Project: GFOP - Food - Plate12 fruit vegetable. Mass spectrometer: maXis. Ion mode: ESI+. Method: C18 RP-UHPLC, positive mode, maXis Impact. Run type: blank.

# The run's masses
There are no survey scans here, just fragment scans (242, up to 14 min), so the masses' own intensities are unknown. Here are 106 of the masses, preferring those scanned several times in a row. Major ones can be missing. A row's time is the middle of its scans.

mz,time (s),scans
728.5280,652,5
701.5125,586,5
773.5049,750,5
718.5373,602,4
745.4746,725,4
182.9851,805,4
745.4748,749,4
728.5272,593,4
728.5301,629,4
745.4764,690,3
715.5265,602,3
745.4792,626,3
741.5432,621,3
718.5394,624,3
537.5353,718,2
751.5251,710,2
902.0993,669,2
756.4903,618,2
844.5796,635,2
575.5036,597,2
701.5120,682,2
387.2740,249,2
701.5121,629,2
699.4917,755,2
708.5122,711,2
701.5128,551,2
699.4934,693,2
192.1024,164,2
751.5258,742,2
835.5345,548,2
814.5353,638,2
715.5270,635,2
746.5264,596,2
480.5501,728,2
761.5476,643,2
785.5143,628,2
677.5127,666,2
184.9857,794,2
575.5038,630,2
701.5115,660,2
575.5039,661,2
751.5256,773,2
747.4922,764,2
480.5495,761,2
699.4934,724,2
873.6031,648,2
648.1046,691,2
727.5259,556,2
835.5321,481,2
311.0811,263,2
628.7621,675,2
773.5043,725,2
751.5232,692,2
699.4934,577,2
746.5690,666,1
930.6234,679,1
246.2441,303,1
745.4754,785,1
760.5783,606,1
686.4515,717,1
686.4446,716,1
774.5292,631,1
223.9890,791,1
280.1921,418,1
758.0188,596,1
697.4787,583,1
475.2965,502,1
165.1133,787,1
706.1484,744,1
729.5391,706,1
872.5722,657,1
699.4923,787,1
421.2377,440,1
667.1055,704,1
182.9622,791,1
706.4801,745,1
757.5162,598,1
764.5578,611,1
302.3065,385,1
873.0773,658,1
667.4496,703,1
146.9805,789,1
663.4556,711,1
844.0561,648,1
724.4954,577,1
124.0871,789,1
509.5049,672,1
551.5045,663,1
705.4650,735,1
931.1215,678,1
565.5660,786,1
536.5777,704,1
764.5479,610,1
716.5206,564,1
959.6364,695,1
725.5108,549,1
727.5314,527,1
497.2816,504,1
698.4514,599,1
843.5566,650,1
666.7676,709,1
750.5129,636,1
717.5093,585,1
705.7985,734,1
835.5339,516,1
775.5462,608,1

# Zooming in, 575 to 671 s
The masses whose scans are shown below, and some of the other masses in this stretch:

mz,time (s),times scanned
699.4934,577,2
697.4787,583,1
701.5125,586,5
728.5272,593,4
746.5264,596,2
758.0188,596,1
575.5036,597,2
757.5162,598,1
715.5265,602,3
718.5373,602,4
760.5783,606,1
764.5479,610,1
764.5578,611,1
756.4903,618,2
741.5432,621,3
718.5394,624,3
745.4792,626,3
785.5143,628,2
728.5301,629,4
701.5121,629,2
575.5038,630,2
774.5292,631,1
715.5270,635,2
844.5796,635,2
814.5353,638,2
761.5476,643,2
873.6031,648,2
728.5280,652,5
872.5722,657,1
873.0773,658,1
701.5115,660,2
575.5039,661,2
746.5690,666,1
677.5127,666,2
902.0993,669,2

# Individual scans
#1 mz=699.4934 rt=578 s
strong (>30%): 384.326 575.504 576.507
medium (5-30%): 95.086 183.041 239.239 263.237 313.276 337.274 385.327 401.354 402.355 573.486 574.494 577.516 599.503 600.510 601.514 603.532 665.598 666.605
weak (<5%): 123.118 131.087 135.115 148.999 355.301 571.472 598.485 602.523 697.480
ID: Best ion formula, uncertain: C39H72O8P+. This ion alone may not settle the call.
Peak assignments: m/z 603.532 C39H71O4+ (loss of HO4P); m/z 599.503 C39H67O4+; m/z 577.516 C37H69O4+; m/z 574.494 C37H66O4+•; m/z 573.486 C37H65O4+; m/z 355.301 C25H39O+; m/z 337.274 C21H37O3+; m/z 263.237 C18H31O+; m/z 183.041 C5H12O5P+; m/z 95.086 C7H11+

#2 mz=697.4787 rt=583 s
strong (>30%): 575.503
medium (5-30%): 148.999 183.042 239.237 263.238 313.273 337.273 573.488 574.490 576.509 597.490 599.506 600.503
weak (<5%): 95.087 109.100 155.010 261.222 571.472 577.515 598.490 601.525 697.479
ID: C39H70O8P+; most likely C39H69O8P as [M+H]+. No structure assigned. Likely class: Glycerophospholipids. A better scan would help confirm this.
Peak assignments: m/z 697.479 C39H70O8P+ precursor; m/z 599.506 C39H67O4+ (loss of H3PO4); m/z 597.490 C39H65O4+; m/z 573.488 C37H65O4+; m/z 337.273 C21H37O3+; m/z 313.273 C19H37O3+; m/z 263.238 C18H31O+; m/z 239.237 C16H31O+; m/z 183.042 C5H12O5P+; m/z 95.087 C7H11+

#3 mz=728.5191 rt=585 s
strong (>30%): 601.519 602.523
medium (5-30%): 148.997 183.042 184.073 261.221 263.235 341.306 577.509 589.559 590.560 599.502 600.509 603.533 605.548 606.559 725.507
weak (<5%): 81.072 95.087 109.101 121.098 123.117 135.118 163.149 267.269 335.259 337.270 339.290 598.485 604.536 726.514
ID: Ranked ion formulas (unconfirmed): C38H76NNaO8P+, score 0.37.

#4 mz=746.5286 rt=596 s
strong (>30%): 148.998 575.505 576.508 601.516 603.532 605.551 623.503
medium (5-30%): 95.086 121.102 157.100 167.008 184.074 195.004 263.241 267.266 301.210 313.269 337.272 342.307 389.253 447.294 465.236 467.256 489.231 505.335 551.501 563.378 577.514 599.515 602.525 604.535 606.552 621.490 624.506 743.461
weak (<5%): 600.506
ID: Small ions: 121.102 C9H13+, 95.086 C7H11+.

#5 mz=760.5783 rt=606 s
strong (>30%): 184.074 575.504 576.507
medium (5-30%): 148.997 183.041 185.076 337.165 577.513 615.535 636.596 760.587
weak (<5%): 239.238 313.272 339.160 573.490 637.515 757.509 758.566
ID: A weak lead: PC 34:2, C42H80NO8P, [M+H]+. What was isolated is the M+2 isotope of that ion.

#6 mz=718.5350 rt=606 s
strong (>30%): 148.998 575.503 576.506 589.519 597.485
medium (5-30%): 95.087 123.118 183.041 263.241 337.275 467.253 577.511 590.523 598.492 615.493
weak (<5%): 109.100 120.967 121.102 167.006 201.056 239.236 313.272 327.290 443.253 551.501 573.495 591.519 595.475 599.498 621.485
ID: [M+NH4]+ of C39H73O8P; a weak lead is 1-palmitoyl-2-linoleoyl-glycero-3-phosphoethanol, CCCCCC=CCC=CCCCCCCCC(=O)OC(COC(=O)CCCCCCCCCCCCCCC)COP(=O)(O)OCC or something close to it. Likely class: Glycerophospholipids.
Peak assignments: m/z 621.485 C34H70O7P+ (loss of C5H7NO); m/z 597.485 C32H70O7P+; m/z 590.523 C38H70O4+•; m/z 589.519 C38H69O4+; m/z 337.275 C21H37O3+; m/z 239.236 C16H31O+; m/z 183.041 C5H12O5P+; m/z 123.118 C9H15+; m/z 109.100 C8H13+

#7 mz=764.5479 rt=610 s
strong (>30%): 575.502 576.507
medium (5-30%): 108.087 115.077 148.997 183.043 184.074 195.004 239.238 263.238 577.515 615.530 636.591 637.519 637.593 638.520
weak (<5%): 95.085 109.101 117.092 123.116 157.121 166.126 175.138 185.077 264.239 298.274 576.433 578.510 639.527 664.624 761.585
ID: Level 4: C40H79NO10P+.
Peak assignments: m/z 637.519 C35H74O7P+; m/z 263.238 C18H31O+; m/z 239.238 C16H31O+; m/z 195.004 C5H8O6P+; m/z 184.074 C5H15NO4P+; m/z 183.043 C5H12O5P+; m/z 117.092 C6H13O2+

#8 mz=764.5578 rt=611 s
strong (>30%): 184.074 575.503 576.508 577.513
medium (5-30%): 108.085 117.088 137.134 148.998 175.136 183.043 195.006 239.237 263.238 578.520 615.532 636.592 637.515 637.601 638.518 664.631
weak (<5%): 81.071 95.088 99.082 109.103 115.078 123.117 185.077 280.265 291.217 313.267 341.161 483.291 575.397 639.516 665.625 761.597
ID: A weak lead: PC O-36:5;O, C44H80NO8P, [M+H-H2O]+. A better scan would help confirm this.
Peak assignments: m/z 615.532 C40H71O4+; m/z 576.508 C33H71NO4P+; m/z 263.238 C18H31O+; m/z 239.237 C16H31O+; m/z 195.006 C5H8O6P+; m/z 184.074 C5H15NO4P+; m/z 137.134 C10H17+; m/z 123.117 C9H15+

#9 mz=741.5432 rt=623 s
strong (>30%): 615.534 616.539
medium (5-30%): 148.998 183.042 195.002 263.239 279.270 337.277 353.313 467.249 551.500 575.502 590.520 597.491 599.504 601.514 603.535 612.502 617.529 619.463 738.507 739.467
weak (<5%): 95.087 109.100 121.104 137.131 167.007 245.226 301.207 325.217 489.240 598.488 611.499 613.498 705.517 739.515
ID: C42H78O8P+; most likely C42H77O8P as [M+H]+. No structure assigned. Likely class: Glycerophospholipids.
Peak assignments: m/z 705.517 C42H74O6P+ (loss of 2 H2O); m/z 617.529 C36H74O5P+; m/z 615.534 C40H71O4+; m/z 613.498 C36H70O5P+; m/z 603.535 C39H71O4+; m/z 599.504 C39H67O4+; m/z 597.491 C39H65O4+; m/z 551.500 C35H67O4+; m/z 279.270 C19H35O+; m/z 183.042 C5H12O5P+

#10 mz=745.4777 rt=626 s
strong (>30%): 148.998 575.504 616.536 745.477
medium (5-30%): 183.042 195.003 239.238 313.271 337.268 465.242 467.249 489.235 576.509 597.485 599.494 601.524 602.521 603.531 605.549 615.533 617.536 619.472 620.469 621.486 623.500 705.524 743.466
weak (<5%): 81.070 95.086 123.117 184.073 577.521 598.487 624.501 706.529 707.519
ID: C41H71NaO8P+; most likely C41H71O8P as [M+Na]+. No structure assigned. Likely class: Glycerophospholipids. A better scan would help confirm this.
Peak assignments: m/z 745.477 C41H71NaO8P+ precursor; m/z 623.500 C39H68NaO4+; m/z 621.486 C39H66NaO4+; m/z 615.533 C40H71O4+; m/z 577.521 C37H69O4+; m/z 489.235 C25H39NaO6P+; m/z 465.242 C25H38O6P+; m/z 239.238 C16H31O+; m/z 195.003 C3H9NaO6P+; m/z 123.117 C9H15+; m/z 95.086 C7H11+; m/z 81.070 C6H9+

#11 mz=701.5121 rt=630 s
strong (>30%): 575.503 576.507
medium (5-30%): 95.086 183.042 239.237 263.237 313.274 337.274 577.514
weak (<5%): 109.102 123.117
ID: [M+H]+ of C39H73O8P; a weak lead is 1-palmitoyl-2-linoleoyl-glycero-3-phosphoethanol, CCCCCC=CCC=CCCCCCCCC(=O)OC(COC(=O)CCCCCCCCCCCCCCC)COP(=O)(O)OCC or something close to it. Likely class: Glycerophospholipids.
Peak assignments: m/z 337.274 C21H37O3+; m/z 313.274 C19H37O3+; m/z 263.237 C18H31O+; m/z 239.237 C16H31O+; m/z 183.042 C5H12O5P+; m/z 109.102 C8H13+; m/z 95.086 C7H11+

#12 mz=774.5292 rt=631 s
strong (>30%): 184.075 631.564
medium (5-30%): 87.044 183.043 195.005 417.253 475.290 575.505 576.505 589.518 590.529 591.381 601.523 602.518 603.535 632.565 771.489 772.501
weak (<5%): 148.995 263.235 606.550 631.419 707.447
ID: C41H77NO10P+; most likely C41H76NO10P as [M+H]+. No structure assigned. Likely class: Glycerophospholipids.
Peak assignments: m/z 603.535 C39H71O4+; m/z 590.529 C34H73NO4P+; m/z 589.518 C38H69O4+; m/z 417.253 C25H38O3P+; m/z 263.235 C18H31O+; m/z 195.005 C5H8O6P+; m/z 184.075 C12H10NO+; m/z 183.043 C12H7O2+; m/z 87.044 C4H7O2+

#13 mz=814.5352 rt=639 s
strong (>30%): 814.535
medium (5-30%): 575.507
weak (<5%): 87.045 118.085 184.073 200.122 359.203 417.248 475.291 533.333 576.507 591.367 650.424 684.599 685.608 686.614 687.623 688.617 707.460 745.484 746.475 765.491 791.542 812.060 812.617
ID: Mass differences fit C5H8 to 746.475. Small ions: 87.045 C4H7O2+.

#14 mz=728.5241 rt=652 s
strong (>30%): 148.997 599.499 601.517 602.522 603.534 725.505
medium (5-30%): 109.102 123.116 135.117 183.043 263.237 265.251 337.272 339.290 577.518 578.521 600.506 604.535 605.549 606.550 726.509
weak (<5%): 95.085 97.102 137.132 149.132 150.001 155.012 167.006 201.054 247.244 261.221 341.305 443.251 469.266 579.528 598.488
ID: Best ion formula, uncertain: C40H75NO8P+. This spectrum alone may not be enough to confirm it.
Peak assignments: m/z 605.549 C39H73O4+; m/z 603.534 C39H71O4+; m/z 601.517 C39H69O4+; m/z 577.518 C37H69O4+; m/z 341.305 C21H41O3+; m/z 339.290 C21H39O3+; m/z 337.272 C21H37O3+; m/z 265.251 C18H33O+; m/z 263.237 C18H31O+; m/z 183.043 C12H7O2+; m/z 149.132 C11H17+; m/z 135.117 C10H15+; m/z 123.116 C9H15+; m/z 109.102 C8H13+

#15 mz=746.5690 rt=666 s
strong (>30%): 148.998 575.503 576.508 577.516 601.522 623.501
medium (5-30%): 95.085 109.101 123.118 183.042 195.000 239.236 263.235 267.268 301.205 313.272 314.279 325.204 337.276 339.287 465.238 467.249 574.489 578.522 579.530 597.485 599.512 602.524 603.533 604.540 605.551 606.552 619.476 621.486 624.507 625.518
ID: Small ions: 109.101 C8H13+, 95.085 C7H11+.

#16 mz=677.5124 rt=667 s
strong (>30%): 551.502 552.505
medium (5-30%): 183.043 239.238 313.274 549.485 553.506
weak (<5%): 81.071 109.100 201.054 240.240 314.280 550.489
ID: [M+H]+ of C37H73O8P; a weak lead is CCCCCCCCCCCCCCCCC(=O)OC(COC(=O)CCCCCCCCCCCCCC)COP(=O)(O)OCC or something close to it. Likely class: Glycerophospholipids.
Peak assignments: m/z 551.502 C35H67O4+; m/z 549.485 C35H65O4+; m/z 313.274 C19H37O3+; m/z 239.238 C16H31O+; m/z 183.043 C12H7O2+

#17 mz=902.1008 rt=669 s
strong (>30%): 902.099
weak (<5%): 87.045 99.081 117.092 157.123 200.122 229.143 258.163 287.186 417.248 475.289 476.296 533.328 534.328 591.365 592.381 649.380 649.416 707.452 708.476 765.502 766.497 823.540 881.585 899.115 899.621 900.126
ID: Small ions: 157.123 C9H17O2+, 117.092 C6H13O2+, 99.081 C6H11O+, 87.045 C4H7O2+.

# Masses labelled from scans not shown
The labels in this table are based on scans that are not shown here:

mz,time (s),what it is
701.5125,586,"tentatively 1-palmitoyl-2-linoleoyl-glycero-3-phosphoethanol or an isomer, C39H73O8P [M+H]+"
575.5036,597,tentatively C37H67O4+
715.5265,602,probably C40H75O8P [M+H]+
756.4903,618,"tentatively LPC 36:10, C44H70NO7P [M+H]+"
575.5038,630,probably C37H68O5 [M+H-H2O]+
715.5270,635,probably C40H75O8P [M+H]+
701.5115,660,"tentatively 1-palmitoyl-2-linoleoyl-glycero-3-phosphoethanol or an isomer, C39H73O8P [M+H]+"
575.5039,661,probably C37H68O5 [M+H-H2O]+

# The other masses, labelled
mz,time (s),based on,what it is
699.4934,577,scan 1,tentatively C39H72O8P+
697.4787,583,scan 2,probably C39H69O8P [M+H]+
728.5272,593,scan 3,unlabelled
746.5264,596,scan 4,unlabelled
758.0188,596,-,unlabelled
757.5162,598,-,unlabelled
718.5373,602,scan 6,"tentatively 1-palmitoyl-2-linoleoyl-glycero-3-phosphoethanol or an isomer, C39H73O8P [M+NH4]+"
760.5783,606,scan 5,perhaps an isotope peak of C42H81NO8P+
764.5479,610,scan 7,C40H79NO10P+
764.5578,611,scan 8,"tentatively PC O-36:5;O, C44H80NO8P [M+H-H2O]+"
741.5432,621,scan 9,probably C42H77O8P [M+H]+
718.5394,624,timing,probably [M+NH4]+ of the molecule that gives 701.5121 (C39H73O8P)
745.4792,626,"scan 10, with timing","probably C41H71O8P [M+Na]+, though it may just be [M+2Na-H]+ of the molecule that gives 701.5121 (C39H73O8P)"
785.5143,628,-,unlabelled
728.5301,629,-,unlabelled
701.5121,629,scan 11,"tentatively 1-palmitoyl-2-linoleoyl-glycero-3-phosphoethanol or an isomer, C39H73O8P [M+H]+"
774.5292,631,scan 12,probably C41H76NO10P [M+H]+
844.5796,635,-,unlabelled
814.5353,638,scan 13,unlabelled
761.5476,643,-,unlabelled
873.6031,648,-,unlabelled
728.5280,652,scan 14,tentatively C40H75NO8P+
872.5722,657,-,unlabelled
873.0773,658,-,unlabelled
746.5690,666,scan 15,unlabelled
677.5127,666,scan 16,"tentatively CCCCCCCCCCCCCCCCC(=O)OC(COC(=O)CCCCCCCCCCCCCC)COP(=O)(O)OCC or an isomer, C37H73O8P [M+H]+"
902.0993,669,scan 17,unlabelled

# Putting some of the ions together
- At 629 s, 2 masses probably come from one molecule, tentatively 1-palmitoyl-2-linoleoyl-glycero-3-phosphoethanol or an isomer (C39H73O8P): 701.5121 [M+H]+ and 718.5394 [M+NH4]+.